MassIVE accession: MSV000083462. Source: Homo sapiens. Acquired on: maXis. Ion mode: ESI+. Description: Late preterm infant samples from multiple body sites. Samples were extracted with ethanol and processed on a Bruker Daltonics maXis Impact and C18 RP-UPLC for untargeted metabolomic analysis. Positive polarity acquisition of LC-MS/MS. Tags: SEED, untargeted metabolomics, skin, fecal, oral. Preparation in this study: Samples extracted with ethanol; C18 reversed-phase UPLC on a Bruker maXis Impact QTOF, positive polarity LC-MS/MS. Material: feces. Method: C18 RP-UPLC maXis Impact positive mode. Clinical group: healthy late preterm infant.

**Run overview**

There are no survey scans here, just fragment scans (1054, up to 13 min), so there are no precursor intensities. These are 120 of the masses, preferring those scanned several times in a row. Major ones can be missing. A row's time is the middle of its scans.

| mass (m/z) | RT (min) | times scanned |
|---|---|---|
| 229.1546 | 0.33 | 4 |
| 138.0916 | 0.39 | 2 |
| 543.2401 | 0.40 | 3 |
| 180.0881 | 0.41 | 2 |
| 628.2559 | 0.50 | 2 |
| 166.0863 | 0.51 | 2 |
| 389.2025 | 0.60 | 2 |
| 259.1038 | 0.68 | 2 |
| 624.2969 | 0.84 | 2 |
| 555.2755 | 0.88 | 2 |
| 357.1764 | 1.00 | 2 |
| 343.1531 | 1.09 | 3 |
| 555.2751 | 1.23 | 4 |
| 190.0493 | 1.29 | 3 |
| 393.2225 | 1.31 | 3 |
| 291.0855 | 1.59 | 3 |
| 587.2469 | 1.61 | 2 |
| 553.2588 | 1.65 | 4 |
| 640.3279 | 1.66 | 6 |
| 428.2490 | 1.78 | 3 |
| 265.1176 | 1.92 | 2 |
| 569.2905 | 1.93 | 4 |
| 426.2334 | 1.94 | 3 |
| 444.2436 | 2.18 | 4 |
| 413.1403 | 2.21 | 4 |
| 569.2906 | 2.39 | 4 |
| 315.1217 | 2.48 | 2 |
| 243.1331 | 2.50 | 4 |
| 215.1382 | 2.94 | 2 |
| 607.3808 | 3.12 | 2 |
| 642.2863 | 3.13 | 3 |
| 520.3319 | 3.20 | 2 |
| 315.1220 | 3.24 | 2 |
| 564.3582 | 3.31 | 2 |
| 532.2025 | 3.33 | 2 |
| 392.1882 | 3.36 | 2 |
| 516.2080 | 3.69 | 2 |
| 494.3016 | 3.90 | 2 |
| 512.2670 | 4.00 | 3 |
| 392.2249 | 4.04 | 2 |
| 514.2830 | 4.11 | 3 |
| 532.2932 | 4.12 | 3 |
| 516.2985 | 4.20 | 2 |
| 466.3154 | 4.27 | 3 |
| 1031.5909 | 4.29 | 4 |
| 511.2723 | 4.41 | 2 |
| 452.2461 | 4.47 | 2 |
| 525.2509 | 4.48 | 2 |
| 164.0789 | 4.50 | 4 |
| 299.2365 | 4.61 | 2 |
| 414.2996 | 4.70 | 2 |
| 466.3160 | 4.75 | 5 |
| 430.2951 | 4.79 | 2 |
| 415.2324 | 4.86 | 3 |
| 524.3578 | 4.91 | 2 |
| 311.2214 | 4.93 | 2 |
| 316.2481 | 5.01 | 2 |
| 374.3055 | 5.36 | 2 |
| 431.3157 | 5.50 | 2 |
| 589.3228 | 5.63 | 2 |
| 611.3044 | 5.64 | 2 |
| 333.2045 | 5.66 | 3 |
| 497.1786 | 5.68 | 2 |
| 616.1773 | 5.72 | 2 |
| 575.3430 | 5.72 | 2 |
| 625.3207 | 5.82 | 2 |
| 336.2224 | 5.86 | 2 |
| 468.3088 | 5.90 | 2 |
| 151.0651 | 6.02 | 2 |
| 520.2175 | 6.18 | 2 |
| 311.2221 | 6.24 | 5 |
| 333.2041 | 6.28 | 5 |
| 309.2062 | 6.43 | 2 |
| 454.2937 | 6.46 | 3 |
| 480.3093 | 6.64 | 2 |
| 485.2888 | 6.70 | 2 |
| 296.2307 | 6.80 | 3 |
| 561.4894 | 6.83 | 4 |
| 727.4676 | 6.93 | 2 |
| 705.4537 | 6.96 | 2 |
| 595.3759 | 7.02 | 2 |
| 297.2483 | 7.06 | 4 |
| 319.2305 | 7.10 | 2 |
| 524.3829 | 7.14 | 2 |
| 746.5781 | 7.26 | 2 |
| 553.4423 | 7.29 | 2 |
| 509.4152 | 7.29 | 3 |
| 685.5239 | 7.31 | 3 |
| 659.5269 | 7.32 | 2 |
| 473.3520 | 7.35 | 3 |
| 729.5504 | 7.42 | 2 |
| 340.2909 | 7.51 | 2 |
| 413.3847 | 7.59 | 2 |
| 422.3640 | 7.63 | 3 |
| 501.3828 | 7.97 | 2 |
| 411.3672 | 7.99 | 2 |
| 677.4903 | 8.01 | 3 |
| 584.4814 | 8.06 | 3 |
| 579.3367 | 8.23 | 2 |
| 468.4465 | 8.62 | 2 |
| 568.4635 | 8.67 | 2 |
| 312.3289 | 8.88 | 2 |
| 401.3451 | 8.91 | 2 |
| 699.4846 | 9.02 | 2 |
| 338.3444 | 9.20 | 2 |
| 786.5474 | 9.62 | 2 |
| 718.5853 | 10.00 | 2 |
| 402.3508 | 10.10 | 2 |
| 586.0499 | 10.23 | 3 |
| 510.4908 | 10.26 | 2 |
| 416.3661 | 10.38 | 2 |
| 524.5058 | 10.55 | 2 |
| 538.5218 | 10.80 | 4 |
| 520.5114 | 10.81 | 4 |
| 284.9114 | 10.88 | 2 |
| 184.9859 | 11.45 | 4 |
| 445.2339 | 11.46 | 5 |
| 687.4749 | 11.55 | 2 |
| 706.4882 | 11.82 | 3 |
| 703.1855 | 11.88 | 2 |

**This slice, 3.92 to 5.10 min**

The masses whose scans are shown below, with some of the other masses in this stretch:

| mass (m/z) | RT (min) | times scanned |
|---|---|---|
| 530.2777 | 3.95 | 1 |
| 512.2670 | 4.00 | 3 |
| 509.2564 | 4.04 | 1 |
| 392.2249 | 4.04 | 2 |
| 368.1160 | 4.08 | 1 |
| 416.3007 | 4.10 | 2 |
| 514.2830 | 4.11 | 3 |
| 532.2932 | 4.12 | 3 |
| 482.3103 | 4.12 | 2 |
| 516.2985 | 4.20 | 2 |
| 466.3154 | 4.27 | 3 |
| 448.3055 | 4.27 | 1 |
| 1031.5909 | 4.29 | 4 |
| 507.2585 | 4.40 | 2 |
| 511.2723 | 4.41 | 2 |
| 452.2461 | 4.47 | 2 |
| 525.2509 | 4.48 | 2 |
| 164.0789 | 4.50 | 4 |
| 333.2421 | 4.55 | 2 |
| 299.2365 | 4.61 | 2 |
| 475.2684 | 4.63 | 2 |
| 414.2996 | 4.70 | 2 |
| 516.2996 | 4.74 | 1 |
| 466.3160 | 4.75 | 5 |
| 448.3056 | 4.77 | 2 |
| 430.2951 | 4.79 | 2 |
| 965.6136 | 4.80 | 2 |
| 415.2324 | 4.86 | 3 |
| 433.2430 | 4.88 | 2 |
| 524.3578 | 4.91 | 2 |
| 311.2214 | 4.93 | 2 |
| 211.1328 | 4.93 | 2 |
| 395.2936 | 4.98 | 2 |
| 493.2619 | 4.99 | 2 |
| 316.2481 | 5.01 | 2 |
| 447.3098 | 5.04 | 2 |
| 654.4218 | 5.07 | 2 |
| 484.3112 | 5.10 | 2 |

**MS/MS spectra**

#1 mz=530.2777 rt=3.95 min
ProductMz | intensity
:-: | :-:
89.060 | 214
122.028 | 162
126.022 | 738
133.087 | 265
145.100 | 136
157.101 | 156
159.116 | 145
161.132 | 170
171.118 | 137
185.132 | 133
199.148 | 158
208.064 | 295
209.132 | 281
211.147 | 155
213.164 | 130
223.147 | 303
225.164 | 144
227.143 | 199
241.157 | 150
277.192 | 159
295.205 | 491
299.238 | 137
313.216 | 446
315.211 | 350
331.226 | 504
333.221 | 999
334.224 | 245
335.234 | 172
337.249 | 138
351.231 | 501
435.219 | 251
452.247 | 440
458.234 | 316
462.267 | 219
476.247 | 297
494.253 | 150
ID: C26H44NO8S+; most likely C26H43NO8S as [M+H]+. No structure assigned. Likely class: Steroids and steroid derivatives.
Peak assignments:
- m/z 89.060 C4H9O2+
- m/z 122.028 C3H8NO2S+
- m/z 126.022 C2H8NO3S+
- m/z 133.087 C6H13O3+
- m/z 145.100 C11H13+
- m/z 157.101 C12H13+
- m/z 159.116 C12H15+
- m/z 161.132 C12H17+
- m/z 171.118 C13H15+
- m/z 185.132 C14H17+
- m/z 199.148 C15H19+
- m/z 208.064 C7H14NO4S+
- m/z 209.132 C16H17+
- m/z 211.147 C16H19+
- m/z 213.164 C16H21+
- m/z 223.147 C17H19+
- m/z 225.164 C17H21+
- m/z 227.143 C16H19O+
- m/z 241.157 C17H21O+
- m/z 313.216 C21H29O2+
- m/z 315.211 C24H27+
- m/z 331.226 C21H31O3+
- m/z 333.221 C24H29O+
- m/z 351.231 C24H31O2+
- m/z 435.219 C24H35O5S+
- m/z 452.247 C24H38NO5S+
- m/z 458.234 C26H36NO4S+
- m/z 476.247 C26H38NO5S+

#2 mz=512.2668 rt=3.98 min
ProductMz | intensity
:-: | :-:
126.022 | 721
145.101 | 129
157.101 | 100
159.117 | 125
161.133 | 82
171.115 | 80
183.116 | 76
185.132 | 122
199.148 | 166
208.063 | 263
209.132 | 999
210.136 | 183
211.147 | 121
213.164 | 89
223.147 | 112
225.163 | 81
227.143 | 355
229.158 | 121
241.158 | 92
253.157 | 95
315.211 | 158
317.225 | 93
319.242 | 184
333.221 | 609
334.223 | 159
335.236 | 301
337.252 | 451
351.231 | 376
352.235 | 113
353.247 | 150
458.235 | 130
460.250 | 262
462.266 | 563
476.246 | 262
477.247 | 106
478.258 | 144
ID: Composition C26H42NO7S+; not identified further. Likely class: Steroids and steroid derivatives.
Peak assignments:
- m/z 126.022 C2H8NO3S+
- m/z 145.101 C11H13+
- m/z 157.101 C12H13+
- m/z 159.117 C12H15+
- m/z 161.133 C12H17+
- m/z 183.116 C14H15+
- m/z 185.132 C14H17+
- m/z 199.148 C15H19+
- m/z 208.063 C7H14NO4S+
- m/z 209.132 C16H17+
- m/z 211.147 C16H19+
- m/z 213.164 C16H21+
- m/z 223.147 C17H19+
- m/z 225.163 C17H21+
- m/z 227.143 C16H19O+
- m/z 229.158 C16H21O+
- m/z 241.158 C17H21O+
- m/z 253.157 C18H21O+
- m/z 315.211 C24H27+
- m/z 317.225 C24H29+
- m/z 319.242 C24H31+
- m/z 333.221 C24H29O+
- m/z 335.236 C24H31O+
- m/z 337.252 C24H33O+
- m/z 351.231 C24H31O2+
- m/z 353.247 C24H33O2+
- m/z 458.235 C26H36NO4S+
- m/z 476.246 C26H38NO5S+

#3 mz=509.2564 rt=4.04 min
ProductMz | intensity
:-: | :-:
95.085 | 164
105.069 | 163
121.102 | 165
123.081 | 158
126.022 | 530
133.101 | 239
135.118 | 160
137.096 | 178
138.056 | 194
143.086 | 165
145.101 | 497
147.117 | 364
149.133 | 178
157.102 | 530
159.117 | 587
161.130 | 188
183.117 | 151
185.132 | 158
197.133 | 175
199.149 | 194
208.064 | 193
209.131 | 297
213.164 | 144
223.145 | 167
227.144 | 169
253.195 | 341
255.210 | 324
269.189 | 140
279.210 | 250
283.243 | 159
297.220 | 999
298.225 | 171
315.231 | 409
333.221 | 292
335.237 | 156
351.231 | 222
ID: Fragments with one fitting formula: 159.117 C12H15+, 157.102 C12H13+, 149.133 C11H17+, 143.086 C11H11+, 135.118 C10H15+, 133.101 C10H13+, 121.102 C9H13+.

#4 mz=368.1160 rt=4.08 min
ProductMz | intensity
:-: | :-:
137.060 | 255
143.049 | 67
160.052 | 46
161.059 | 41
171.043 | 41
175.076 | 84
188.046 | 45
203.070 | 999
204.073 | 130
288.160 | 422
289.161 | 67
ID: C17H22NO6S+; most likely C17H21NO6S as [M+H]+. No structure assigned.
Peak assignments:
- m/z 137.060 C8H9O2+
- m/z 143.049 C10H7O+
- m/z 161.059 C10H9O2+
- m/z 171.043 C11H7O2+
- m/z 175.076 C11H11O2+
- m/z 203.070 C12H11O3+
- m/z 288.160 C17H22NO3+
Structure candidates for C17H21NO6S [M+H]+, most likely first:
- COc1cc(C=CC=CC(=O)N2CCCCC2)ccc1OS(=O)(=O)O (in silico) (21%)
- something else (79%)

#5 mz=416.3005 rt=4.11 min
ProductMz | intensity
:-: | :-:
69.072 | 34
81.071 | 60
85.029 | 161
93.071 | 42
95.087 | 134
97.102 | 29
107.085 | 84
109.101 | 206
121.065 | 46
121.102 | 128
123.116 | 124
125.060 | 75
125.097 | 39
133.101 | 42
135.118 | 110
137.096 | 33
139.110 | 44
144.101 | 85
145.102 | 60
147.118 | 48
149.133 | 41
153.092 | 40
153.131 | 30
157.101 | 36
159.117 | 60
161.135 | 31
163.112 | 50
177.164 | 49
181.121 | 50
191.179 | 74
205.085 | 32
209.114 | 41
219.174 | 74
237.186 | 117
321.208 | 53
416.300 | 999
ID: Level 3: CAR 15:1;O2 | C22H41NO6 | [M+H]+. The places of the oxygens and of any double bond are not determined.
Peak assignments:
- m/z 81.071 C6H9+
- m/z 85.029 C4H5O2+
- m/z 93.071 C7H9+
- m/z 95.087 C7H11+
- m/z 97.102 C7H13+
- m/z 107.085 C8H11+
- m/z 109.101 C8H13+
- m/z 121.065 C8H9O+
- m/z 121.102 C9H13+
- m/z 123.116 C9H15+
- m/z 125.060 C7H9O2+
- m/z 125.097 C8H13O+
- m/z 133.101 C10H13+
- m/z 135.118 C10H15+
- m/z 137.096 C9H13O+
- m/z 144.101 C7H14NO2+
- m/z 145.102 C11H13+
- m/z 147.118 C11H15+
- m/z 149.133 C11H17+
- m/z 153.092 C9H13O2+
- m/z 157.101 C12H13+
- m/z 159.117 C12H15+
- m/z 163.112 C11H15O+
- m/z 177.164 C13H21+
- m/z 181.121 C11H17O2+
- m/z 191.179 C14H23+
- m/z 205.085 C12H13O3+
- m/z 219.174 C15H23O+
- m/z 237.186 C15H25O2+
- m/z 321.208 C19H29O4+
- m/z 416.300 C22H42NO6+ precursor

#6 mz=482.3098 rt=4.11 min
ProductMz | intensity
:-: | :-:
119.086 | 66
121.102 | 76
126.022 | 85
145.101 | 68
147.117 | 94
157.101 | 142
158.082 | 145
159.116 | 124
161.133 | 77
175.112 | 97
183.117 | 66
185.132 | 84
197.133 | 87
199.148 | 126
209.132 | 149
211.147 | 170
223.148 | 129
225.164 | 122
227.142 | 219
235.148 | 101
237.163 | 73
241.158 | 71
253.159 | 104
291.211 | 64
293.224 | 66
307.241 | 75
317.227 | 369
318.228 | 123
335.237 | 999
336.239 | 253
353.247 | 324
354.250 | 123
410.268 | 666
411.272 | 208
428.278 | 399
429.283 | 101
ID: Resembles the [M+H]+ spectrum of 3alpha,6beta,7beta,12alpha-Tetrahydroxy-5beta-cholan-24-oic Acid (CC(CCC(=O)O)C1CCC2C3C(O)C(O)C4CC(O)CCC4(C)C3CC(O)C12C, m/z 425.2898); the precursor differs by +C2H3NO. Ion C26H44NO7+, neutral C26H43NO7. The link is tentative.
Peak assignments:
- m/z 119.086 C9H11+
- m/z 145.101 C11H13+
- m/z 147.117 C11H15+
- m/z 157.101 C12H13+
- m/z 159.116 C12H15+
- m/z 161.133 C12H17+
- m/z 175.112 C12H15O+
- m/z 183.117 C14H15+
- m/z 185.132 C14H17+
- m/z 197.133 C15H17+
- m/z 199.148 C15H19+
- m/z 209.132 C16H17+
- m/z 211.147 C16H19+
- m/z 223.148 C17H19+
- m/z 225.164 C17H21+
- m/z 227.142 C16H19O+
- m/z 235.148 C18H19+
- m/z 237.163 C18H21+
- m/z 253.159 C18H21O+
- m/z 307.241 C23H31+
- m/z 317.227 C24H29+
- m/z 335.237 C24H31O+
- m/z 353.247 C24H33O2+
- m/z 410.268 C26H36NO3+

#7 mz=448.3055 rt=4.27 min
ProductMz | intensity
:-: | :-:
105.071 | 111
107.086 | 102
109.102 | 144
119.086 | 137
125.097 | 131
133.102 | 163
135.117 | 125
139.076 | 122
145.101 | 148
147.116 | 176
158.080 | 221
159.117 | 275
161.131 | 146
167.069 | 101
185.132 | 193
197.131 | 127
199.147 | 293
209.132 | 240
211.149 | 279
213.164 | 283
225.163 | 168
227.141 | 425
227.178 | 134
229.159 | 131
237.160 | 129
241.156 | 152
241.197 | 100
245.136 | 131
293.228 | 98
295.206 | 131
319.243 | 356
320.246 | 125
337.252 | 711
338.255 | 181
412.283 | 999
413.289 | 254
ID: C26H43NO6, seen as [M+H-H2O]+. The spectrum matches glycocholic acid, CC(CCC(=O)NCC(=O)O)C1CCC2C3C(O)CC4CC(O)CCC4(C)C3CC(O)C12C (MSI level 2). Belongs to Lipids and lipid-like molecules > Steroids and steroid derivatives.
Peak assignments:
- m/z 105.071 C8H9+
- m/z 119.086 C9H11+
- m/z 133.102 C10H13+
- m/z 135.117 C10H15+
- m/z 145.101 C11H13+
- m/z 147.116 C11H15+
- m/z 159.117 C12H15+
- m/z 161.131 C12H17+
- m/z 185.132 C14H17+
- m/z 197.131 C15H17+
- m/z 199.147 C15H19+
- m/z 209.132 C16H17+
- m/z 211.149 C16H19+
- m/z 213.164 C16H21+
- m/z 225.163 C17H21+
- m/z 227.178 C17H23+
- m/z 229.159 C16H21O+
- m/z 241.197 C18H25+
- m/z 319.243 C24H31+
- m/z 337.252 C24H33O+
- m/z 412.283 C26H38NO3+

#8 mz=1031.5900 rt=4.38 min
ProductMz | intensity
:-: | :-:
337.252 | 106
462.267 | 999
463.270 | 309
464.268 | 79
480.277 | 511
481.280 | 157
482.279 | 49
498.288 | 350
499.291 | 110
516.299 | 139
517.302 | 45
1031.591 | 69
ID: Composition C52H91N2O14S2+; not identified further. Likely class: Steroids and steroid derivatives.

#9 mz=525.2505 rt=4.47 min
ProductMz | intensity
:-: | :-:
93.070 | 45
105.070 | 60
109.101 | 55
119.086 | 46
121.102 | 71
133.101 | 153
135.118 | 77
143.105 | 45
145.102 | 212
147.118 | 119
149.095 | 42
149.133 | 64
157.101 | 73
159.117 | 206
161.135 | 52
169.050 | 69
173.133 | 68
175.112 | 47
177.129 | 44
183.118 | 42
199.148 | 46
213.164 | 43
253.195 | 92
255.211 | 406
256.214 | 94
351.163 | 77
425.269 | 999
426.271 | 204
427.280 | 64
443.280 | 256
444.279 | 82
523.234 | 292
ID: Fragments with one fitting formula: 173.133 C13H17+, 149.133 C11H17+, 147.118 C11H15+, 145.102 C11H13+, 135.118 C10H15+, 133.101 C10H13+, 121.102 C9H13+, 105.070 C8H9+.

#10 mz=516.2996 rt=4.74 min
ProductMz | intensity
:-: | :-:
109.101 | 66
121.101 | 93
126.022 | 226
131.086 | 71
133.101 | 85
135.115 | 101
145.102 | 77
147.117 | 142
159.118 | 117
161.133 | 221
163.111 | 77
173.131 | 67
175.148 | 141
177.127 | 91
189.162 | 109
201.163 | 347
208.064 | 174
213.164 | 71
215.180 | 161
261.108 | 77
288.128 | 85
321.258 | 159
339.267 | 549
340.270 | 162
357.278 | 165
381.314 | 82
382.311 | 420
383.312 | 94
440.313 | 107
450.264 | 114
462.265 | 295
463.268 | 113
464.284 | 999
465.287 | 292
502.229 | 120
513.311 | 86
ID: Best ion formula, uncertain: C26H46NO7S+. Another ion of the same compound would help confirm this.
Peak assignments:
- m/z 109.101 C8H13+
- m/z 121.101 C9H13+
- m/z 126.022 C2H8NO3S+
- m/z 131.086 C10H11+
- m/z 133.101 C10H13+
- m/z 145.102 C11H13+
- m/z 147.117 C11H15+
- m/z 159.118 C12H15+
- m/z 161.133 C12H17+
- m/z 163.111 C11H15O+
- m/z 173.131 C13H17+
- m/z 175.148 C13H19+
- m/z 177.127 C12H17O+
- m/z 201.163 C15H21+
- m/z 208.064 C7H14NO4S+
- m/z 213.164 C16H21+
- m/z 215.180 C16H23+
- m/z 288.128 C13H22NO4S+
- m/z 321.258 C24H33+
- m/z 339.267 C24H35O+
- m/z 357.278 C24H37O2+
- m/z 382.311 C23H44NOS+

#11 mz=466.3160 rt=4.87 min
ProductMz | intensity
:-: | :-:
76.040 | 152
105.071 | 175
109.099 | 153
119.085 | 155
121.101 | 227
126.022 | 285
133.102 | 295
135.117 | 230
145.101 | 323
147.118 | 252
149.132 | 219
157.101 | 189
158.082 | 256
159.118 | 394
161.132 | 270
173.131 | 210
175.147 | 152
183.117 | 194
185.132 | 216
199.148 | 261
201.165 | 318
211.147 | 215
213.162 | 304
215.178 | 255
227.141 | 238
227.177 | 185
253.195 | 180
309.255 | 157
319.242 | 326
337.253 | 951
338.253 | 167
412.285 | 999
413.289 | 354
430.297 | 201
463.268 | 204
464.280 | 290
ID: [M+H]+ of C26H43NO6. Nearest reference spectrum glycocholic acid, CC(CCC(=O)NCC(=O)O)C1CCC2C3C(O)CC4CC(O)CCC4(C)C3CC(O)C12C; the fit is partial, so an isomer is as likely. Alternative with the same formula: glycohyocholic acid (CC(CCC(=O)NCC(=O)O)C1CCC2C3C(O)C(O)C4CC(O)CCC4(C)C3CCC12C). (Lipids and lipid-like molecules / Steroids and steroid derivatives).
Peak assignments:
- m/z 76.040 C2H6NO2+
- m/z 105.071 C8H9+
- m/z 119.085 C9H11+
- m/z 121.101 C9H13+
- m/z 133.102 C10H13+
- m/z 135.117 C10H15+
- m/z 145.101 C11H13+
- m/z 147.118 C11H15+
- m/z 157.101 C12H13+
- m/z 158.082 C7H12NO3+
- m/z 159.118 C12H15+
- m/z 161.132 C12H17+
- m/z 173.131 C13H17+
- m/z 183.117 C14H15+
- m/z 185.132 C14H17+
- m/z 199.148 C15H19+
- m/z 211.147 C16H19+
- m/z 319.242 C24H31+
- m/z 337.253 C24H33O+
- m/z 412.285 C26H38NO3+
- m/z 430.297 C26H40NO4+

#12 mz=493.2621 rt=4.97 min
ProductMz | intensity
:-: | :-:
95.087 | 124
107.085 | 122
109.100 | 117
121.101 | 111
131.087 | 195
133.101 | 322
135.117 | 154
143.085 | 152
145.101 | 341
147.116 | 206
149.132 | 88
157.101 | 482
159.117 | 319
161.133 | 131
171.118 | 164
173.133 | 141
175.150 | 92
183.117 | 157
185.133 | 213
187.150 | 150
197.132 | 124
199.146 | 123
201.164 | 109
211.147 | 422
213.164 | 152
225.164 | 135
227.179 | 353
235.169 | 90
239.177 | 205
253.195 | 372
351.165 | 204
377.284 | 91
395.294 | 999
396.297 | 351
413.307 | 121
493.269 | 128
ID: Formula only (level 4): ion C27H41O6S+; adduct uncertain.
Peak assignments:
- m/z 95.087 C7H11+
- m/z 107.085 C8H11+
- m/z 109.100 C8H13+
- m/z 121.101 C9H13+
- m/z 131.087 C10H11+
- m/z 133.101 C10H13+
- m/z 135.117 C10H15+
- m/z 143.085 C11H11+
- m/z 145.101 C11H13+
- m/z 147.116 C11H15+
- m/z 149.132 C11H17+
- m/z 157.101 C12H13+
- m/z 159.117 C12H15+
- m/z 161.133 C12H17+
- m/z 171.118 C13H15+
- m/z 173.133 C13H17+
- m/z 175.150 C10H23S+
- m/z 183.117 C14H15+
- m/z 185.133 C14H17+
- m/z 187.150 C14H19+
- m/z 197.132 C15H17+
- m/z 201.164 C15H21+
- m/z 211.147 C16H19+
- m/z 213.164 C16H21+
- m/z 225.164 C17H21+
- m/z 227.179 C17H23+
- m/z 235.169 C15H23O2+
- m/z 253.195 C19H25+
- m/z 351.165 C19H27O4S+
- m/z 395.294 C27H39O2+
- m/z 413.307 C27H41O3+

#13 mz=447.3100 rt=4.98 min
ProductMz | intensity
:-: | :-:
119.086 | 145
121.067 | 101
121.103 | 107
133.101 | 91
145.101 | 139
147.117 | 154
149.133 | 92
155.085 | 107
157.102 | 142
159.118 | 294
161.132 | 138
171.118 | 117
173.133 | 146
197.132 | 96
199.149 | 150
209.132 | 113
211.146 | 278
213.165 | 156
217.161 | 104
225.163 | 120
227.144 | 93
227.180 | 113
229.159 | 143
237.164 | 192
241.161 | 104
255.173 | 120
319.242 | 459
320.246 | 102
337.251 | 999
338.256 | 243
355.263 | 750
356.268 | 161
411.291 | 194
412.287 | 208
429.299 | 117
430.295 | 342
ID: Composition C27H43O5+; not identified further. Likely class: Steroids and steroid derivatives.
Peak assignments:
- m/z 119.086 C9H11+
- m/z 133.101 C10H13+
- m/z 145.101 C11H13+
- m/z 147.117 C11H15+
- m/z 149.133 C11H17+
- m/z 155.085 C12H11+
- m/z 157.102 C12H13+
- m/z 159.118 C12H15+
- m/z 161.132 C12H17+
- m/z 171.118 C13H15+
- m/z 173.133 C13H17+
- m/z 197.132 C15H17+
- m/z 199.149 C15H19+
- m/z 209.132 C16H17+
- m/z 213.165 C16H21+
- m/z 225.163 C17H21+
- m/z 227.144 C16H19O+
- m/z 227.180 C17H23+
- m/z 229.159 C16H21O+
- m/z 237.164 C18H21+
- m/z 241.161 C17H21O+
- m/z 255.173 C18H23O+
- m/z 319.242 C24H31+
- m/z 337.251 C24H33O+
- m/z 355.263 C24H35O2+
- m/z 411.291 C27H39O3+
- m/z 429.299 C27H41O4+

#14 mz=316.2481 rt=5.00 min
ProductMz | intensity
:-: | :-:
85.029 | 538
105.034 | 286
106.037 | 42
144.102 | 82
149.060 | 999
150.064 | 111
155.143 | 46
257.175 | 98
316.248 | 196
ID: CAR 10:0, C17H33NO4, [M+H]+; acylcarnitine by its class-specific fragments.
Peak assignments:
- m/z 85.029 C4H5O2+
- m/z 105.034 C7H5O+
- m/z 144.102 C7H14NO2+
- m/z 149.060 C9H9O2+
- m/z 155.143 C10H19O+
- m/z 257.175 C14H25O4+
- m/z 316.248 C17H34NO4+ precursor

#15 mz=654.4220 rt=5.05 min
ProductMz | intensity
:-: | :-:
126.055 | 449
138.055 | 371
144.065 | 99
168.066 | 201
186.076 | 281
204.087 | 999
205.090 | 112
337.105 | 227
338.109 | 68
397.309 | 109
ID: C35H60NO10+; most likely C35H59NO10 as [M+H]+. No structure assigned. Likely class: Steroids and steroid derivatives.
Peak assignments:
- m/z 126.055 C6H8NO2+
- m/z 138.055 C7H8NO2+
- m/z 144.065 C6H10NO3+
- m/z 168.066 C8H10NO3+
- m/z 186.076 C8H12NO4+
- m/z 204.087 C8H14NO5+
- m/z 337.105 C20H17O5+
- m/z 397.309 C27H41O2+
Structure candidates for C35H59NO10 [M+H]+, most likely first:
- CC(=O)NC1C(OC2CC3CC(O)CCC3(C)C3CC(O)C4(C)C(C(C)CCCC(C)C(=O)O)CCC4C23)OC(CO)C(O)C1O (in silico) (7%)
- CC(=O)NC1C(OC2CCC3(C)C(C2)CC(O)C2C3CC(O)C3(C)C(C(C)CCCC(C)C(=O)O)CCC23)OC(CO)C(O)C1O (in silico) (5%)
- CC(=O)NC1C(OC2CC3C(C(O)CC4CC(O)CCC43C)C3CCC(C(C)CCCC(C)C(=O)O)C23C)OC(CO)C(O)C1O (in silico) (5%)
- something else (83%)

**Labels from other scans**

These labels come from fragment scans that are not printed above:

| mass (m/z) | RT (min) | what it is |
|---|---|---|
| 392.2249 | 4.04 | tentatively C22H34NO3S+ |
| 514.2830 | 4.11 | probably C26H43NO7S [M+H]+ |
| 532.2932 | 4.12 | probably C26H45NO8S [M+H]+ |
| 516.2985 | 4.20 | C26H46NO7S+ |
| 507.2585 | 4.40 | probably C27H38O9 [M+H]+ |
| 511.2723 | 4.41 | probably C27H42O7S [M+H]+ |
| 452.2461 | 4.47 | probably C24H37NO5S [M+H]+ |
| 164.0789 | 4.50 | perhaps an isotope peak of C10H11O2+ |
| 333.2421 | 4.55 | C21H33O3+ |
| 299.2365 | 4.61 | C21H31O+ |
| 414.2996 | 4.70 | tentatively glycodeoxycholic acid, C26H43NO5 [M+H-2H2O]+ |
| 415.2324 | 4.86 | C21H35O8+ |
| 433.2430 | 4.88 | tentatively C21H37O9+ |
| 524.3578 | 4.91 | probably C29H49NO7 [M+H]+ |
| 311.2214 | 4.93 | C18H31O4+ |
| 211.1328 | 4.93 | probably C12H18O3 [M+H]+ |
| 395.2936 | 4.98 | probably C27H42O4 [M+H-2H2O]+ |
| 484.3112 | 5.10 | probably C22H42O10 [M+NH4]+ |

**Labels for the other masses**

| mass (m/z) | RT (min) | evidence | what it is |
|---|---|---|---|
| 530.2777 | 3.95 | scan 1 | probably C26H43NO8S [M+H]+ |
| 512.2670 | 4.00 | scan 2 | C26H42NO7S+ |
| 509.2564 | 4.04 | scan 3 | not assigned |
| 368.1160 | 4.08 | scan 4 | probably C17H21NO6S [M+H]+ |
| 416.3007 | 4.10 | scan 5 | CAR 15:1;O2, C22H41NO6 [M+H]+ |
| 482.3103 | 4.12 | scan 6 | probably C26H43NO7 [M+H]+ |
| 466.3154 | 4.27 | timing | probably [M+H]+ of the molecule that gives 448.3055 (putatively glycocholic acid) |
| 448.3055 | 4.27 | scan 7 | putatively glycocholic acid, C26H43NO6 [M+H-H2O]+ |
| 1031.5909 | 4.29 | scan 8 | C52H91N2O14S2+ |
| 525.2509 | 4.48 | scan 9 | not assigned |
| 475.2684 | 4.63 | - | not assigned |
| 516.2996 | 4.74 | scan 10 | tentatively C26H46NO7S+ |
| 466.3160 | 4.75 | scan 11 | tentatively glycocholic acid or an isomer, C26H43NO6 [M+H]+ |
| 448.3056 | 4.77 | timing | probably [M+H-H2O]+ of the molecule that gives 466.3160 (tentatively glycocholic acid or an isomer) |
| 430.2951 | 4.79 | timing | probably [M+H-2H2O]+ of the molecule that gives 466.3160 (tentatively glycocholic acid or an isomer) |
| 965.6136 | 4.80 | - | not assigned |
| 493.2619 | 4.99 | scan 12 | C27H41O6S+ |
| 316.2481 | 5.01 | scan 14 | CAR 10:0, C17H33NO4 [M+H]+ |
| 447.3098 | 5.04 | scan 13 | C27H43O5+ |
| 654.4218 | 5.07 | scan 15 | probably C35H59NO10 [M+H]+ |

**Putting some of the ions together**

- At 4.27 min, 2 masses probably come from one molecule, putatively glycocholic acid (C26H43NO6): 448.3055 [M+H-H2O]+ and 466.3154 [M+H]+.
- At 4.75 min, 3 masses probably come from one molecule, tentatively glycocholic acid or an isomer (C26H43NO6): 466.3160 [M+H]+, 448.3056 [M+H-H2O]+ and 430.2951 [M+H-2H2O]+.